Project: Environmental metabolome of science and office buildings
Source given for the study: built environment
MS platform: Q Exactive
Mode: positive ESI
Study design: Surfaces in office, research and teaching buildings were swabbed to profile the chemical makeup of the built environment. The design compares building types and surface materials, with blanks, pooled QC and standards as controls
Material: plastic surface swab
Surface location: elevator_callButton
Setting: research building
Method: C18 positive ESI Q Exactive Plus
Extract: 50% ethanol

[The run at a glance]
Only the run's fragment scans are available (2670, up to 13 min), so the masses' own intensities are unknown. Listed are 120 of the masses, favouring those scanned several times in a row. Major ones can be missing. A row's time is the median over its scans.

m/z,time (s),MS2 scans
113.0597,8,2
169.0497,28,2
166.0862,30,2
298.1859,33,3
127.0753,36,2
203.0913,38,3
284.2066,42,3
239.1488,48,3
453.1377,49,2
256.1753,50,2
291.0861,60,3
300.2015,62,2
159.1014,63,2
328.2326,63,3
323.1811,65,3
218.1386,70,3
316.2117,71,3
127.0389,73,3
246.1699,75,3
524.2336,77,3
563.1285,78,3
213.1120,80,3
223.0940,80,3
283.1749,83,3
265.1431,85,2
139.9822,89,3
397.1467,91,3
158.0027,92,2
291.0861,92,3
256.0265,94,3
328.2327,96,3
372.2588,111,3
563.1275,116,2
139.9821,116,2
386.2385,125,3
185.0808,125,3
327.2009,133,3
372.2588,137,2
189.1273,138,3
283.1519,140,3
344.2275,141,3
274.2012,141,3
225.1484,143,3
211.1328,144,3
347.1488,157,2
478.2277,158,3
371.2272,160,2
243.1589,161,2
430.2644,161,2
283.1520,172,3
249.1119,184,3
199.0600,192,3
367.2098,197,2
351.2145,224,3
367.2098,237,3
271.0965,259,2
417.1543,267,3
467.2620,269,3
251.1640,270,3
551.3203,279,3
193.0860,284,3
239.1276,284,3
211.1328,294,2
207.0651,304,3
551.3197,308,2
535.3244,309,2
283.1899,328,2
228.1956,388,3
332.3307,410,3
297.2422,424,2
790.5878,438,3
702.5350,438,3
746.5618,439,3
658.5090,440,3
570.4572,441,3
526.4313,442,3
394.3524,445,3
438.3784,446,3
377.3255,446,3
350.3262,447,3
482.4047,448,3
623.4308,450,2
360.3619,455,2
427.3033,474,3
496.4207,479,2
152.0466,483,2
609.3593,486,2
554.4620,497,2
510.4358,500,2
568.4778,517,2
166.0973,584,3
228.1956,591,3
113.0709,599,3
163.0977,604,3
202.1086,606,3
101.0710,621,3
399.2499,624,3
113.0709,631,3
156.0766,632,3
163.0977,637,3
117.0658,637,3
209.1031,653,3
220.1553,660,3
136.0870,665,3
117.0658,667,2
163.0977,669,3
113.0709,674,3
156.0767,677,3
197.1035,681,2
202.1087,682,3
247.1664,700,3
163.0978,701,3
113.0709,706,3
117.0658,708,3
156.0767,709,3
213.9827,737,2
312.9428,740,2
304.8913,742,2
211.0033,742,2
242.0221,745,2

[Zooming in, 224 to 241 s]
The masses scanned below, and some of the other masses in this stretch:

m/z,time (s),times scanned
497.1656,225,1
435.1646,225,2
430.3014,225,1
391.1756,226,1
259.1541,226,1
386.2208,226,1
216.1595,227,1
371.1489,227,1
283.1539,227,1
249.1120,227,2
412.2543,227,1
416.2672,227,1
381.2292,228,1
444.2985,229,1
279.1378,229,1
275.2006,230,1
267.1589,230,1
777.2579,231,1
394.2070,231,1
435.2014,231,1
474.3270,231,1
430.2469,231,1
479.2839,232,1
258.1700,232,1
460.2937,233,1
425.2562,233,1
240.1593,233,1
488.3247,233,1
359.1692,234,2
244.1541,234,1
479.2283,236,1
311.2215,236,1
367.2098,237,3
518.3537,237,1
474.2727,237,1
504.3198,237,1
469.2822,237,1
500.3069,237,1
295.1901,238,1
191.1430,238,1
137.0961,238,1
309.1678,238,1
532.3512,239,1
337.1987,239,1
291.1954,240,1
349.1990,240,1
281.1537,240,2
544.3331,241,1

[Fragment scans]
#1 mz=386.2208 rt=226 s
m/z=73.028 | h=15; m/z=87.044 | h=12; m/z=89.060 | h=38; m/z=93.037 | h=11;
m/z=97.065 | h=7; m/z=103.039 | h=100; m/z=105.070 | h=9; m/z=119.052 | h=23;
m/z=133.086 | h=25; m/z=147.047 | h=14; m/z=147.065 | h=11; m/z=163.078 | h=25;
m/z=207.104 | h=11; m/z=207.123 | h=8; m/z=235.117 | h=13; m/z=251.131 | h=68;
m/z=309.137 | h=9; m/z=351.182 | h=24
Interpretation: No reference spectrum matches. No formula scored well. Fragments with one fitting formula: 147.065 C6H11O4+, 133.086 C6H13O3+, 105.070 C8H9+, 103.039 C4H7O3+, 97.065 C6H9O+, 89.060 C4H9O2+, 87.044 C4H7O2+, 73.028 C3H5O2+. Possible markers: 133.086 (polyethylene glycol unit), 89.060 (polyethylene glycol unit).

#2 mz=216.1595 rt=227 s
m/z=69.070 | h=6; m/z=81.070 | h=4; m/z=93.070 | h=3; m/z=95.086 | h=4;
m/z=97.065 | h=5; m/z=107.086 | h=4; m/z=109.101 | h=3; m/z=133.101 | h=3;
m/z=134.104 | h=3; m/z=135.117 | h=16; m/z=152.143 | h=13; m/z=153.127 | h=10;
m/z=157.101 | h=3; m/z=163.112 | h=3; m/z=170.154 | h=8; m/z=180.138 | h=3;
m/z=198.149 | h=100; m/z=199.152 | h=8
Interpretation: Level 3: related to the [M+H]+ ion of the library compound, CCCC(C)CC(CN)CC(=O)O, with +CO (+27.9949 Da). That gives C11H21NO3 ([M+H]+). Treat the relationship as a lead only.
Peak formulas, by exact mass:
  m/z 69.070 C5H9+
  m/z 81.070 C6H9+
  m/z 93.070 C7H9+
  m/z 95.086 C7H11+
  m/z 97.065 C6H9O+
  m/z 107.086 C8H11+
  m/z 109.101 C8H13+
  m/z 135.117 C10H15+
  m/z 152.143 C10H18N+ (loss of CH2O2 + H2O)
  m/z 153.127 C10H17O+ (loss of CH5NO2)
  m/z 163.112 C11H15O+ (loss of 2 H2O + NH3)
  m/z 170.154 C10H20NO+ (loss of CH2O2)
  m/z 180.138 C11H18NO+ (loss of 2 H2O)
  m/z 198.149 C11H20NO2+ (loss of H2O)

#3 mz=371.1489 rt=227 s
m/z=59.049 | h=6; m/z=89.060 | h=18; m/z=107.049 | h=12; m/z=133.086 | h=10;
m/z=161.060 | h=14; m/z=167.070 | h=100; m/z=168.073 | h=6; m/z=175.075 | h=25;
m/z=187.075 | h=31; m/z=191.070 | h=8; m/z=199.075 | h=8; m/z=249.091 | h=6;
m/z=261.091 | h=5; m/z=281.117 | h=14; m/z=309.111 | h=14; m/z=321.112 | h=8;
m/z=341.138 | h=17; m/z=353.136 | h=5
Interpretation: Ion formula probably C21H23O6+.
Peak formulas, by exact mass:
  m/z 59.049 C3H7O+
  m/z 107.049 C7H7O+
  m/z 161.060 C10H9O2+
  m/z 167.070 C9H11O3+
  m/z 175.075 C11H11O2+
  m/z 187.075 C12H11O2+
  m/z 191.070 C11H11O3+
  m/z 199.075 C13H11O2+
  m/z 249.091 C17H13O2+
  m/z 261.091 C18H13O2+
  m/z 281.117 C18H17O3+ (loss of C3H6O3)
  m/z 309.111 C19H17O4+ (loss of C2H6O2)
  m/z 321.112 C20H17O4+
  m/z 341.138 C20H21O5+ (loss of CH2O)

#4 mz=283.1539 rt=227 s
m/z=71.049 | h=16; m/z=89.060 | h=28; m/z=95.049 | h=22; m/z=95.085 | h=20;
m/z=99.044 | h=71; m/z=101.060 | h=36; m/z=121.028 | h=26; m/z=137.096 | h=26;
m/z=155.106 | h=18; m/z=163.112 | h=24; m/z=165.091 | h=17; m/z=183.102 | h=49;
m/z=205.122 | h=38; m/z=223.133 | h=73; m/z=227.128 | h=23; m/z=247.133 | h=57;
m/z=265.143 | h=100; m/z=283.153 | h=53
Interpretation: Composition C15H23O5+; not identified further.
Peak formulas, by exact mass:
  m/z 71.049 C4H7O+
  m/z 89.060 C4H9O2+
  m/z 95.049 C6H7O+
  m/z 95.085 C7H11+
  m/z 99.044 C5H7O2+
  m/z 101.060 C5H9O2+
  m/z 121.028 C7H5O2+
  m/z 137.096 C9H13O+
  m/z 155.106 C9H15O2+
  m/z 163.112 C11H15O+
  m/z 165.091 C10H13O2+
  m/z 183.102 C10H15O3+
  m/z 205.122 C13H17O2+ (loss of C2H6O3)
  m/z 223.133 C13H19O3+ (loss of C2H4O2)
  m/z 227.128 C12H19O4+ (loss of C3H4O)
  m/z 247.133 C15H19O3+ (loss of 2 H2O)
  m/z 265.143 C15H21O4+ (loss of H2O)
  m/z 283.153 precursor

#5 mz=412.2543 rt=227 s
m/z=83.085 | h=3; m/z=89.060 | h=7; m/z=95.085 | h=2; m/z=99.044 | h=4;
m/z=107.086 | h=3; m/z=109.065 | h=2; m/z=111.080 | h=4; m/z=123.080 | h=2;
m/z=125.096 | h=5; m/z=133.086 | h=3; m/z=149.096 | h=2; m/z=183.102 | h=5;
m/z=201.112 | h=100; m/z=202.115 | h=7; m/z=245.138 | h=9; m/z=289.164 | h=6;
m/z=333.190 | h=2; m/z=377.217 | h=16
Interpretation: C18H38NO9+; most likely C18H34O9 as [M+NH4]+. No structure assigned.
Ranked candidates for C18H34O9 [M+NH4]+:
  O=C(O)CCCCCCC(=O)OCCOCCOCCOCCOCCO (in silico) (0.20)
  none of these (0.80)
Peak formulas, by exact mass:
  m/z 89.060 C4H9O2+
  m/z 99.044 C5H7O2+
  m/z 125.096 C8H13O+
  m/z 183.102 C10H15O3+
  m/z 201.112 C10H17O4+
  m/z 377.217 C18H33O8+ (loss of H2O + NH3)

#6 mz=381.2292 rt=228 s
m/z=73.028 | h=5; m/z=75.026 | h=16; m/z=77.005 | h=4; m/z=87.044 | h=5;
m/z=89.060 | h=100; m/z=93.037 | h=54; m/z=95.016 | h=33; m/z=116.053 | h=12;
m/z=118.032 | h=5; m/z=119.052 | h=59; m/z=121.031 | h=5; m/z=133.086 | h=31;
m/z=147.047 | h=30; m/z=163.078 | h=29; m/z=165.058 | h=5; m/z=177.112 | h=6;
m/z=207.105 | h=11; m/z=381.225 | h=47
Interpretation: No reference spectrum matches. No formula scored well. Fragments with one fitting formula: 133.086 C6H13O3+, 89.060 C4H9O2+. Possible markers: 133.086 (polyethylene glycol unit), 89.060 (polyethylene glycol unit).

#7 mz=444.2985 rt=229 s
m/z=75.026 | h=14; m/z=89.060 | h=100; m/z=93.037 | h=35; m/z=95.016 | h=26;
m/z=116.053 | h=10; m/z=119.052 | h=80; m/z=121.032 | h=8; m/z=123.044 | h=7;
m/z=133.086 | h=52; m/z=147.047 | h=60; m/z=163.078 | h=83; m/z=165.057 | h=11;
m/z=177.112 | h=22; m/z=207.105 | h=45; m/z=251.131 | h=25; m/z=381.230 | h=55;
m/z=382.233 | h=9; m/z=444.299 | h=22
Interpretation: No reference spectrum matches. No formula scored well. Fragments with one fitting formula: 133.086 C6H13O3+, 123.044 C7H7O2+, 89.060 C4H9O2+. Possible markers: 133.086 (polyethylene glycol unit), 89.060 (polyethylene glycol unit).

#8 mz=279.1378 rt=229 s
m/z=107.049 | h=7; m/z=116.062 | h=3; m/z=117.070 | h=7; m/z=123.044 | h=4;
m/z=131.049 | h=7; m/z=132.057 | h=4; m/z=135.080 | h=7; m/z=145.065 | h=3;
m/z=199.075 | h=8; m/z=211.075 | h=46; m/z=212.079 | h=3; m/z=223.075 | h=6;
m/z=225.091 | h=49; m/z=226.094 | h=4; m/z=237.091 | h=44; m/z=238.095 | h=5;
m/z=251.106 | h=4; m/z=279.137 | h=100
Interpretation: Composition C19H19O2+; not identified further.
Peak formulas, by exact mass:
  m/z 107.049 C7H7O+
  m/z 117.070 C9H9+
  m/z 123.044 C7H7O2+
  m/z 131.049 C9H7O+
  m/z 135.080 C9H11O+
  m/z 145.065 C10H9O+
  m/z 199.075 C13H11O2+ (loss of C6H8)
  m/z 211.075 C14H11O2+ (loss of C5H8)
  m/z 223.075 C15H11O2+ (loss of C4H8)
  m/z 225.091 C15H13O2+ (loss of C4H6)
  m/z 237.091 C16H13O2+ (loss of C3H6)
  m/z 251.106 C17H15O2+ (loss of C2H4)
  m/z 279.137 precursor

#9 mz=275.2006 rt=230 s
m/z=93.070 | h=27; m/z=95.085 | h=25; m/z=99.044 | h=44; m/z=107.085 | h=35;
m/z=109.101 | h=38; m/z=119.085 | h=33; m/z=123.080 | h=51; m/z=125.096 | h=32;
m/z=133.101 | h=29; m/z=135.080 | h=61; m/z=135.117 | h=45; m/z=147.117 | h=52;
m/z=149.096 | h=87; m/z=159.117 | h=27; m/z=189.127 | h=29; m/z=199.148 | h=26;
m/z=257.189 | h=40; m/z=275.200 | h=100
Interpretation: Composition C18H27O2+; not identified further.
Peak formulas, by exact mass:
  m/z 93.070 C7H9+
  m/z 95.085 C7H11+
  m/z 99.044 C5H7O2+
  m/z 107.085 C8H11+
  m/z 109.101 C8H13+
  m/z 119.085 C9H11+
  m/z 123.080 C8H11O+
  m/z 125.096 C8H13O+
  m/z 133.101 C10H13+
  m/z 135.080 C9H11O+
  m/z 135.117 C10H15+
  m/z 147.117 C11H15+
  m/z 149.096 C10H13O+
  m/z 159.117 C12H15+
  m/z 189.127 C13H17O+ (loss of C5H10O)
  m/z 199.148 C15H19+ (loss of C3H8O2)
  m/z 257.189 C18H25O+ (loss of H2O)
  m/z 275.200 precursor

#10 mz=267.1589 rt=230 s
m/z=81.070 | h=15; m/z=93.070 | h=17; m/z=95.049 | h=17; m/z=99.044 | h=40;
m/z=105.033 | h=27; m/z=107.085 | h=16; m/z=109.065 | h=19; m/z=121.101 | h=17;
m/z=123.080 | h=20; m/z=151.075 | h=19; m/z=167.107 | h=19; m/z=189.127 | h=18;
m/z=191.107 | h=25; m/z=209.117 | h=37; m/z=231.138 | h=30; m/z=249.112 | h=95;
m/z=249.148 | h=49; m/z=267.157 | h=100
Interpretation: Composition C15H23O4+; not identified further. A better scan would help confirm this.
Ranked candidates for C15H22O4 [M+H]+:
  CC1=COC2OC3(C)CCC4C(C)CCC1C24OO3 (0.17)
  none of these (0.83)
Peak formulas, by exact mass:
  m/z 81.070 C6H9+
  m/z 93.070 C7H9+
  m/z 95.049 C6H7O+
  m/z 99.044 C5H7O2+
  m/z 105.033 C7H5O+
  m/z 107.085 C8H11+
  m/z 109.065 C7H9O+
  m/z 121.101 C9H13+
  m/z 123.080 C8H11O+
  m/z 151.075 C9H11O2+
  m/z 167.107 C10H15O2+
  m/z 189.127 C13H17O+ (loss of C2H6O3)
  m/z 191.107 C12H15O2+ (loss of C3H8O2)
  m/z 209.117 C12H17O3+ (loss of C3H6O)
  m/z 231.138 C15H19O2+ (loss of 2 H2O)
  m/z 249.148 C15H21O3+ (loss of H2O)
  m/z 267.157 precursor

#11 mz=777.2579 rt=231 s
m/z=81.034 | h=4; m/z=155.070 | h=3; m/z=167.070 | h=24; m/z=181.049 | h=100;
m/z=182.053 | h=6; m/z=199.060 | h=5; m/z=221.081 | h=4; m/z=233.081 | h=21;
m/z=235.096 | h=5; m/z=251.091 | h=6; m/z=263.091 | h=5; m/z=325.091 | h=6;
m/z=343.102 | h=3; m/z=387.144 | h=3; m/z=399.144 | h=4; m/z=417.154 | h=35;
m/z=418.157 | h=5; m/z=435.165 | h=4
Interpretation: C37H45O18+; most likely C37H44O18 as [M+H]+. No structure assigned. Likely class: Lignan glycosides.
Peak formulas, by exact mass:
  m/z 167.070 C9H11O3+
  m/z 181.049 C9H9O4+
  m/z 199.060 C9H11O5+
  m/z 221.081 C12H13O4+
  m/z 233.081 C13H13O4+
  m/z 235.096 C13H15O4+
  m/z 251.091 C13H15O5+
  m/z 263.091 C14H15O5+
  m/z 325.091 C15H17O8+
  m/z 417.154 C22H25O8+
  m/z 435.165 C22H27O9+

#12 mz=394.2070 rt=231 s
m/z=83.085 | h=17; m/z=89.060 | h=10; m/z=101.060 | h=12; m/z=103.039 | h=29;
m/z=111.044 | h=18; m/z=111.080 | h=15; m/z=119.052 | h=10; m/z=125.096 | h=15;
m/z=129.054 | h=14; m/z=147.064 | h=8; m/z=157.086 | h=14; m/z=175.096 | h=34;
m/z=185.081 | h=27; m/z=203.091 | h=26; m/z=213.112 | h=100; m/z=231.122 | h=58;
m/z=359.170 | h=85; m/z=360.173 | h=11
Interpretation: C17H32NO9+; most likely C17H28O9 as [M+NH4]+. No structure assigned.
Peak formulas, by exact mass:
  m/z 83.085 C6H11+
  m/z 89.060 C4H9O2+
  m/z 101.060 C5H9O2+
  m/z 103.039 C4H7O3+
  m/z 111.044 C6H7O2+
  m/z 111.080 C7H11O+
  m/z 125.096 C8H13O+
  m/z 129.054 C6H9O3+
  m/z 147.064 C6H11O4+
  m/z 157.086 C8H13O3+
  m/z 175.096 C8H15O4+
  m/z 185.081 C9H13O4+
  m/z 203.091 C9H15O5+
  m/z 213.112 C11H17O4+
  m/z 231.122 C11H19O5+
  m/z 359.170 C17H27O8+ (loss of H2O + NH3)

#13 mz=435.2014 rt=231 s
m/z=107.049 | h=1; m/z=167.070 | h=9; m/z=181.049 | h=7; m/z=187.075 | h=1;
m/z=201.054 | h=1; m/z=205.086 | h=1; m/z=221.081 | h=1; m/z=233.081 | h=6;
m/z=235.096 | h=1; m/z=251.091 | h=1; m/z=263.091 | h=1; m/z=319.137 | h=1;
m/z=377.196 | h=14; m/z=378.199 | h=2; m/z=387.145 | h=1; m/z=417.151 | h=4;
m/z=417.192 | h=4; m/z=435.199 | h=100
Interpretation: C23H31O8+ fits the precursor's mass; [M+H]+ of C23H30O8. Structure not assigned.
Peak formulas, by exact mass:
  m/z 107.049 C7H7O+
  m/z 167.070 C9H11O3+
  m/z 181.049 C9H9O4+
  m/z 187.075 C12H11O2+
  m/z 201.054 C12H9O3+
  m/z 205.086 C12H13O3+
  m/z 221.081 C12H13O4+
  m/z 233.081 C13H13O4+
  m/z 235.096 C13H15O4+
  m/z 251.091 C13H15O5+
  m/z 263.091 C14H15O5+
  m/z 377.196 C21H29O6+ (loss of C2H2O2)
  m/z 387.145 C21H23O7+
  m/z 417.192 C23H29O7+ (loss of H2O)
  m/z 435.199 precursor

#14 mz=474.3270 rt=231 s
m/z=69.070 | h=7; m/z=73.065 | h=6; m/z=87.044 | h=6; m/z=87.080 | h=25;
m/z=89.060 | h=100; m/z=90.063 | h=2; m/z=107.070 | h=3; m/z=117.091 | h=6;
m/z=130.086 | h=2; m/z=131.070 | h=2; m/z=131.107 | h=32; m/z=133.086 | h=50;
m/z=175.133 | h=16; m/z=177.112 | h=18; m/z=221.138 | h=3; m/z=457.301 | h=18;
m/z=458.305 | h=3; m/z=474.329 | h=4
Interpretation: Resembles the [M+NH4]+ spectrum of undecaethylene glycol (OCCOCCOCCOCCOCCOCCOCCOCCOCCOCCOCCO, m/z 520.3328); the precursor differs by -CH2O2. That gives C21H44O10 ([M+NH4]+). The formula is firmer than the structure.
Peak formulas, by exact mass:
  m/z 73.065 C4H9O+
  m/z 87.044 C4H7O2+
  m/z 87.080 C5H11O+
  m/z 89.060 C4H9O2+
  m/z 131.070 C6H11O3+
  m/z 131.107 C7H15O2+
  m/z 133.086 C6H13O3+
  m/z 175.133 C9H19O3+
  m/z 177.112 C8H17O4+
  m/z 221.138 C10H21O5+
  m/z 457.301 C21H45O10+ (loss of NH3)
  m/z 474.329 precursor

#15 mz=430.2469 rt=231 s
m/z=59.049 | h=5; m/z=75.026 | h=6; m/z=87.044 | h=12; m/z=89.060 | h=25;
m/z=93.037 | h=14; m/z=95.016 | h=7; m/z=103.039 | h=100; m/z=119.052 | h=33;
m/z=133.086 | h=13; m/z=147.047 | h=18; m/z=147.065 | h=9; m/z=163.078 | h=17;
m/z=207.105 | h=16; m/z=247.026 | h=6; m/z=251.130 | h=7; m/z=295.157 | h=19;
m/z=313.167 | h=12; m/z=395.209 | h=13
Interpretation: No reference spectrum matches. Candidate ion formulas, none certain: C18H40NO8S+ 0.10. Neutral losses: H2O + NH3 to 395.209. Fragments with one fitting formula: 147.065 C6H11O4+, 133.086 C6H13O3+, 103.039 C4H7O3+, 89.060 C4H9O2+, 87.044 C4H7O2+, 59.049 C3H7O+. Possible markers: 89.060 (polyethylene glycol unit).

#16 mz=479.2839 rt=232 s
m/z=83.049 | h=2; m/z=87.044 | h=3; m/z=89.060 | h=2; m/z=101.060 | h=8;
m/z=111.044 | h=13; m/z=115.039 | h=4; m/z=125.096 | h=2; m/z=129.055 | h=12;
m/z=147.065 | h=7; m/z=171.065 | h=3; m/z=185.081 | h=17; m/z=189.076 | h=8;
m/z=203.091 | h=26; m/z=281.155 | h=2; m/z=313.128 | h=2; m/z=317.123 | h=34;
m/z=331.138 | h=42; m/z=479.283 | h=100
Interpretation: Elutes with scan 14, and together they fit one molecule, C21H44O10, as [M+NH4]+ there and [M+Na]+ here. Going by this scan only: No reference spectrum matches. No formula scored well. Fragments with one fitting formula: 171.065 C8H11O4+, 147.065 C6H11O4+, 129.055 C6H9O3+, 125.096 C8H13O+, 115.039 C5H7O3+, 111.044 C6H7O2+, 101.060 C5H9O2+, 89.060 C4H9O2+, 87.044 C4H7O2+, 83.049 C5H7O+.

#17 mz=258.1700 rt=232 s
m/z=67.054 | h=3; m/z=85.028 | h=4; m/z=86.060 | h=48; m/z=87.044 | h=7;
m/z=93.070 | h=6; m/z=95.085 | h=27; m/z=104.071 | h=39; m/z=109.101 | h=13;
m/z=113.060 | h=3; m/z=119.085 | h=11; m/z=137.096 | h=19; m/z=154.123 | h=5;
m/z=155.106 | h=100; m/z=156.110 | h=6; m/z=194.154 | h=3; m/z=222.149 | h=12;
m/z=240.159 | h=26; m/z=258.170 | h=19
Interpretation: C13H24NO4+; most likely C13H23NO4 as [M+H]+. No structure assigned.
Peak formulas, by exact mass:
  m/z 85.028 C4H5O2+
  m/z 86.060 C4H8NO+
  m/z 87.044 C4H7O2+
  m/z 93.070 C7H9+
  m/z 95.085 C7H11+
  m/z 104.071 C4H10NO2+
  m/z 109.101 C8H13+
  m/z 119.085 C9H11+
  m/z 137.096 C9H13O+
  m/z 154.123 C9H16NO+
  m/z 155.106 C9H15O2+
  m/z 222.149 C13H20NO2+ (loss of 2 H2O)
  m/z 240.159 C13H22NO3+ (loss of H2O)
  m/z 258.170 precursor

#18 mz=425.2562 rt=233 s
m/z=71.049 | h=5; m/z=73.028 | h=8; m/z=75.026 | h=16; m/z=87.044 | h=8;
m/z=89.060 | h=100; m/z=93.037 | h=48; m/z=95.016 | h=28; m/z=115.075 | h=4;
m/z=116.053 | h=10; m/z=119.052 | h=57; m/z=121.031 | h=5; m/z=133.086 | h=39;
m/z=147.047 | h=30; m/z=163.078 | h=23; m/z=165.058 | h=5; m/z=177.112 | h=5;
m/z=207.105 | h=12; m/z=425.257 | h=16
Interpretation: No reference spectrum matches. Candidate ion formulas, none certain: C20H41O7S+ 0.79. Top candidate: [M+H]+ of C20H40O7S. Under C20H41O7S+: fragments: 207.105 C9H19O3S+, 177.112 C8H17O4+, 165.058 C6H13O3S+, 163.078 C7H15O2S+, 147.047 C6H11O2S+, 133.086 C6H13O3+, 121.031 C4H9O2S+, 119.052 C5H11OS+, 115.075 C6H11O2+, 95.016 C2H7O2S+, 93.037 C3H9OS+, 89.060 C4H9O2+, 87.044 C4H7O2+, 75.026 C3H7S+, 73.028 C3H5O2+, 71.049 C4H7O+.

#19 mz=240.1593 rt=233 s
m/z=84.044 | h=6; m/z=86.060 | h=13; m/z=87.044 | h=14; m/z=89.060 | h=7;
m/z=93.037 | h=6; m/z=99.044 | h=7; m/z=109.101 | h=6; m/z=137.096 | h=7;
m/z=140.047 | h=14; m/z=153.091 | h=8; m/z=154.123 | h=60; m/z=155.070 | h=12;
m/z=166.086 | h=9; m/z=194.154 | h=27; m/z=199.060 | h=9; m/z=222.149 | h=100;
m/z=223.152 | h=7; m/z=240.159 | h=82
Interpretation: Appears at about the same time as scan 17, and together they fit one molecule, C13H23NO4, as [M+H]+ there and [M+H-H2O]+ here. That would make the ion C13H22NO3+.
Peak formulas, by exact mass:
  m/z 84.044 C4H6NO+
  m/z 86.060 C4H8NO+
  m/z 87.044 C4H7O2+
  m/z 99.044 C5H7O2+
  m/z 109.101 C8H13+
  m/z 137.096 C9H13O+
  m/z 140.047 C7H8O3+•
  m/z 153.091 C9H13O2+ (loss of C4H9NO)
  m/z 154.123 C9H16NO+ (loss of C4H6O2)
  m/z 155.070 C8H11O3+ (loss of C5H11N)
  m/z 166.086 C9H12NO2+ (loss of C4H10O)
  m/z 194.154 C12H20NO+ (loss of CH2O2)
  m/z 222.149 C13H20NO2+ (loss of H2O)
  m/z 240.159 precursor

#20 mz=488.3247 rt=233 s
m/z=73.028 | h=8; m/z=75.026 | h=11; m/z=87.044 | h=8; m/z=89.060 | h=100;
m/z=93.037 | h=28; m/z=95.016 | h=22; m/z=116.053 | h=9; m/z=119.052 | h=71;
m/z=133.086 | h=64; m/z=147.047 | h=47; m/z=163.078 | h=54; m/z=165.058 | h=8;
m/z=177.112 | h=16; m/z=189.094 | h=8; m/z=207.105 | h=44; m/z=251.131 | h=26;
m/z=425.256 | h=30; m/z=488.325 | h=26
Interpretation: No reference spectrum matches. No formula scored well. Fragments with one fitting formula: 133.086 C6H13O3+, 89.060 C4H9O2+, 87.044 C4H7O2+, 73.028 C3H5O2+. Possible markers: 133.086 (polyethylene glycol unit), 89.060 (polyethylene glycol unit).

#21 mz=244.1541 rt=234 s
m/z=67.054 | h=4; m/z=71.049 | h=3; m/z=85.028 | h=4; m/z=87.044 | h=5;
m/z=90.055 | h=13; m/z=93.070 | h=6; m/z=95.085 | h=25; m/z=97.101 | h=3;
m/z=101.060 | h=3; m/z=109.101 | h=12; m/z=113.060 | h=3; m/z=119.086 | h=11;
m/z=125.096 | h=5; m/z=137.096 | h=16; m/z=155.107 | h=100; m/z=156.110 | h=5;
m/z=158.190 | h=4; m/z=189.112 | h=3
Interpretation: Composition C12H22NO4+; not identified further.
Peak formulas, by exact mass:
  m/z 85.028 C4H5O2+
  m/z 87.044 C4H7O2+
  m/z 90.055 C3H8NO2+
  m/z 93.070 C7H9+
  m/z 95.085 C7H11+
  m/z 109.101 C8H13+
  m/z 119.086 C9H11+
  m/z 125.096 C8H13O+
  m/z 137.096 C9H13O+
  m/z 155.107 C9H15O2+ (loss of C3H7NO2)

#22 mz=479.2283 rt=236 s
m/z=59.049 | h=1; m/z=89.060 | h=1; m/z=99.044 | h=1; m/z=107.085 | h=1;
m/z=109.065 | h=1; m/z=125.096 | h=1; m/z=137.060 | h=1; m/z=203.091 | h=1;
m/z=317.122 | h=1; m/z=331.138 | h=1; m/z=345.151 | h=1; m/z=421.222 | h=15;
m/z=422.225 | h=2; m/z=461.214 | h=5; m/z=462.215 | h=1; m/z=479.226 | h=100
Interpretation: Ion formula probably C25H35O9+. A better scan would help confirm this.
Ranked candidates for C25H34O9 [M+H]+:
  OCC1OC(OC(CCc2ccc(O)cc2)CC(O)CCc2ccc(O)cc2)C(O)C(O)C1O (0.28)
  OCC1OC(OC(CCc2ccc(O)cc2)C(O)CCCc2ccc(O)cc2)C(O)C(O)C1O (0.12)
  OCC1OC(OC(CCCCc2ccc(O)c(O)c2)CCc2ccc(O)cc2)C(O)C(O)C1O (0.03)
  none of these (0.57)
Peak formulas, by exact mass:
  m/z 89.060 C4H9O2+
  m/z 125.096 C8H13O+
  m/z 137.060 C8H9O2+
  m/z 317.122 C14H21O8+
  m/z 331.138 C15H23O8+
  m/z 421.222 C23H33O7+ (loss of C2H2O2)
  m/z 479.226 precursor

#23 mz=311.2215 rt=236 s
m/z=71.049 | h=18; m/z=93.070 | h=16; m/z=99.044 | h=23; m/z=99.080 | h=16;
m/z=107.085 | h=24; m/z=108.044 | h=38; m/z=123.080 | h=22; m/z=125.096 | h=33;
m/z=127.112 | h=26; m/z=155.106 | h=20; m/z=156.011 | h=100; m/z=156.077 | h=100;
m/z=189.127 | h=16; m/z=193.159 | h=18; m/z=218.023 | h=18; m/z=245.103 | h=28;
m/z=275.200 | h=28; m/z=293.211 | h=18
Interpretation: Composition C18H31O4+; not identified further. A better scan would help confirm this.
Peak formulas, by exact mass:
  m/z 71.049 C4H7O+
  m/z 93.070 C7H9+
  m/z 99.044 C5H7O2+
  m/z 99.080 C6H11O+
  m/z 107.085 C8H11+
  m/z 123.080 C8H11O+
  m/z 125.096 C8H13O+
  m/z 127.112 C8H15O+
  m/z 155.106 C9H15O2+
  m/z 193.159 C13H21O+
  m/z 275.200 C18H27O2+ (loss of 2 H2O)
  m/z 293.211 C18H29O3+ (loss of H2O)

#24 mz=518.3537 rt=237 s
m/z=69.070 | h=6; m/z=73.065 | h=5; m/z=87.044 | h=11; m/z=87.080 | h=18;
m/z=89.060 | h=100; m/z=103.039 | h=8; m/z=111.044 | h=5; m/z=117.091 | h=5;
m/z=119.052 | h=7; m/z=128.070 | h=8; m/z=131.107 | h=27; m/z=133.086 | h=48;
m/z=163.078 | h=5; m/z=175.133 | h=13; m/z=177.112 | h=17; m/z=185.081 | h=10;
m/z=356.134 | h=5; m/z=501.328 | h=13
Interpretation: C23H52NO11+; most likely C23H48O11 as [M+NH4]+. No structure assigned. Likely class: Organooxygen compounds.
Ranked candidates for C23H48O11 [M+NH4]+:
  CCCOCCOCCOCCOCCOCCOCCOCCOCCOCCOCCO (0.22)
  CC(C)OCCOCCOCCOCCOCCOCCOCCOCCOCCOCCO (0.18)
  none of these (0.60)
Peak formulas, by exact mass:
  m/z 69.070 C5H9+
  m/z 73.065 C4H9O+
  m/z 87.044 C4H7O2+
  m/z 87.080 C5H11O+
  m/z 89.060 C4H9O2+
  m/z 103.039 C4H7O3+
  m/z 111.044 C6H7O2+
  m/z 117.091 C6H13O2+
  m/z 131.107 C7H15O2+
  m/z 133.086 C6H13O3+
  m/z 175.133 C9H19O3+
  m/z 177.112 C8H17O4+
  m/z 185.081 C9H13O4+

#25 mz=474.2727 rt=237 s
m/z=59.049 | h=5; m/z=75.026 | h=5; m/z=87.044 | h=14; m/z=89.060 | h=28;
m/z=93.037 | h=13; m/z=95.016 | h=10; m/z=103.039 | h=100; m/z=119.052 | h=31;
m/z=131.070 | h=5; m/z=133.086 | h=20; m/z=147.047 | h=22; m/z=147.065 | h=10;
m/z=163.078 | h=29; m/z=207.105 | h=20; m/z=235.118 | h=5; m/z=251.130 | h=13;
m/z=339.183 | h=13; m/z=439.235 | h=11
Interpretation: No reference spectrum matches. No formula scored well. Neutral losses: H2O + NH3 to 439.235. Fragments with one fitting formula: 147.065 C6H11O4+, 133.086 C6H13O3+, 131.070 C6H11O3+, 103.039 C4H7O3+, 89.060 C4H9O2+, 87.044 C4H7O2+, 59.049 C3H7O+. Possible markers: 133.086 (polyethylene glycol unit), 89.060 (polyethylene glycol unit).

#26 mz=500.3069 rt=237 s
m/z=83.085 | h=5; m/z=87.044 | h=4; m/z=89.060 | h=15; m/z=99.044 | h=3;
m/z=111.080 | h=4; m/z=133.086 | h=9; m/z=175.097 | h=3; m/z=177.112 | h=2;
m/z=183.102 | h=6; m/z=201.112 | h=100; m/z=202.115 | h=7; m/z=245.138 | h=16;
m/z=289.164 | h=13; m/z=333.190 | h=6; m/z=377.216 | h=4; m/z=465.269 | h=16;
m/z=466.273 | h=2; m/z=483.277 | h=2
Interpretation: C22H46NO11+; most likely C22H42O11 as [M+NH4]+. No structure assigned.
Peak formulas, by exact mass:
  m/z 83.085 C6H11+
  m/z 89.060 C4H9O2+
  m/z 133.086 C6H13O3+
  m/z 183.102 C10H15O3+
  m/z 201.112 C10H17O4+
  m/z 245.138 C12H21O5+
  m/z 465.269 C22H41O10+ (loss of H2O + NH3)

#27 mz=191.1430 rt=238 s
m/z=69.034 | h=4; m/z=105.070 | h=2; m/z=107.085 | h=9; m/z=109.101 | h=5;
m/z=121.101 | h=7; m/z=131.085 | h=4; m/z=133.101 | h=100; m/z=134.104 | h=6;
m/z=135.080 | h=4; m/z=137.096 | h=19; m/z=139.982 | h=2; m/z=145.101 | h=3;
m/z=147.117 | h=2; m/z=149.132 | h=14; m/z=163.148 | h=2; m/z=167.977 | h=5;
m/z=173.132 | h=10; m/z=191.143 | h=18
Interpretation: Composition C13H19O+; not identified further.
Peak formulas, by exact mass:
  m/z 69.034 C4H5O+
  m/z 107.085 C8H11+ (loss of C5H8O)
  m/z 109.101 C8H13+ (loss of C5H6O)
  m/z 121.101 C9H13+ (loss of C4H6O)
  m/z 133.101 C10H13+ (loss of C3H6O)
  m/z 137.096 C9H13O+ (loss of C4H6)
  m/z 149.132 C11H17+ (loss of C2H2O)
  m/z 173.132 C13H17+ (loss of H2O)
  m/z 191.143 precursor

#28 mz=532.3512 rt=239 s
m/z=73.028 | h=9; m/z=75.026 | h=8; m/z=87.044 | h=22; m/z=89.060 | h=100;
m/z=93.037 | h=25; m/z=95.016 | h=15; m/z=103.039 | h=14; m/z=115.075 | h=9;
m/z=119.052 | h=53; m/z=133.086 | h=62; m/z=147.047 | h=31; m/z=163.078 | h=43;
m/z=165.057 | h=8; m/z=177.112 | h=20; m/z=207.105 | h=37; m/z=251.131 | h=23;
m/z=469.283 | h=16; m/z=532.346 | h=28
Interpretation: Ion formula probably C24H54NO9S+. The call may need more than this one scan.
Peak formulas, by exact mass:
  m/z 73.028 C3H5O2+
  m/z 75.026 C3H7S+
  m/z 87.044 C4H7O2+
  m/z 89.060 C4H9O2+
  m/z 93.037 C3H9OS+
  m/z 95.016 C2H7O2S+
  m/z 103.039 C4H7O3+
  m/z 115.075 C6H11O2+
  m/z 119.052 C5H11OS+
  m/z 133.086 C6H13O3+
  m/z 147.047 C6H11O2S+
  m/z 163.078 C7H15O2S+
  m/z 165.057 C6H13O3S+
  m/z 177.112 C8H17O4+
  m/z 207.105 C9H19O3S+
  m/z 251.131 C11H23O4S+
  m/z 469.283 C22H45O8S+
  m/z 532.346 precursor

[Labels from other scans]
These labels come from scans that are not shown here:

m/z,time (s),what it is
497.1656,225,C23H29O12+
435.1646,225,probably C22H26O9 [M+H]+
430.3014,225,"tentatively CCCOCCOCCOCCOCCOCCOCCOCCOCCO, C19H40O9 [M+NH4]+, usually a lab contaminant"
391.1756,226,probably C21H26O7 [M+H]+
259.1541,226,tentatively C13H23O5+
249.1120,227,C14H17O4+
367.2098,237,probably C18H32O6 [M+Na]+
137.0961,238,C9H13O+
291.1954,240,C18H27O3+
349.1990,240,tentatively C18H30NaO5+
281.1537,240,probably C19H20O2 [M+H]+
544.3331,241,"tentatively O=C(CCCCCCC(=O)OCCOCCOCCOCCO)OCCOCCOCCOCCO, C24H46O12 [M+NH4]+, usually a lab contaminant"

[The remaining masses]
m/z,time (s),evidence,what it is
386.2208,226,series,"probably an ethoxylated polymer, one of a series with steps of C2H4O"
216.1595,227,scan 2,probably C11H21NO3 [M+H]+
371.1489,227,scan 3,tentatively C21H23O6+
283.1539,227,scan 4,C15H23O5+
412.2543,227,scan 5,probably C18H34O9 [M+NH4]+
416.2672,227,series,"probably an ethoxylated polymer, one of a series with steps of C2H4O"
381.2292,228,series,"probably an ethoxylated polymer, one of a series with steps of C2H4O"
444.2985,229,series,"probably an ethoxylated polymer, one of a series with steps of C2H4O"
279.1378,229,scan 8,C19H19O2+
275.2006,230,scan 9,C18H27O2+
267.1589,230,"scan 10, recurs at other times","probably C15H23O4+ (perhaps background, or a peak's tail)"
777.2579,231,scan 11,probably C37H44O18 [M+H]+
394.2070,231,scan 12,probably C17H28O9 [M+NH4]+
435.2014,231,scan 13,probably C23H30O8 [M+H]+
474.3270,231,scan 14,probably C21H44O10 [M+NH4]+
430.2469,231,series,"probably an ethoxylated polymer, one of a series with steps of C2H4O"
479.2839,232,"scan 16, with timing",probably [M+Na]+ of the molecule that gives 474.3270 (C21H44O10)
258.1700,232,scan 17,probably C13H23NO4 [M+H]+
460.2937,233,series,"probably an ethoxylated polymer, one of a series with steps of C2H4O"
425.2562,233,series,"probably an ethoxylated polymer, one of a series with steps of C2H4O"
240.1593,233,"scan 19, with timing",probably [M+H-H2O]+ of the molecule that gives 258.1700 (C13H23NO4)
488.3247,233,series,"probably an ethoxylated polymer, one of a series with steps of C2H4O"
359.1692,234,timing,probably [M+H-H2O]+ of the molecule that gives 394.2070 (C17H28O9)
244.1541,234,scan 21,C12H22NO4+
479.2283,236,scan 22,tentatively C25H35O9+
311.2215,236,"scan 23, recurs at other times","probably C18H31O4+ (perhaps background, or a peak's tail)"
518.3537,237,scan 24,probably C23H48O11 [M+NH4]+
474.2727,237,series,"probably an ethoxylated polymer, one of a series with steps of C2H4O"
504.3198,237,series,"probably an ethoxylated polymer, one of a series with steps of C2H4O"
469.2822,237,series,"probably an ethoxylated polymer, one of a series with steps of C2H4O"
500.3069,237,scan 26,probably C22H42O11 [M+NH4]+
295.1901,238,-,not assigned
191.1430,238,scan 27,C13H19O+
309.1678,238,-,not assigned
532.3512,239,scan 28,"tentatively C24H54NO9S+, in a PEG-type series, so probably a contaminant"
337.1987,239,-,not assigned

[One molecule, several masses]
- At 231 s, 2 masses probably come from one molecule, C17H28O9: 394.2070 [M+NH4]+ and 359.1692 [M+H-H2O]+.
- At 231 s, 2 masses probably come from one molecule, C21H44O10: 474.3270 [M+NH4]+ and 479.2839 [M+Na]+.
- At 232 s, 2 masses probably come from one molecule, C13H23NO4: 258.1700 [M+H]+ and 240.1593 [M+H-H2O]+.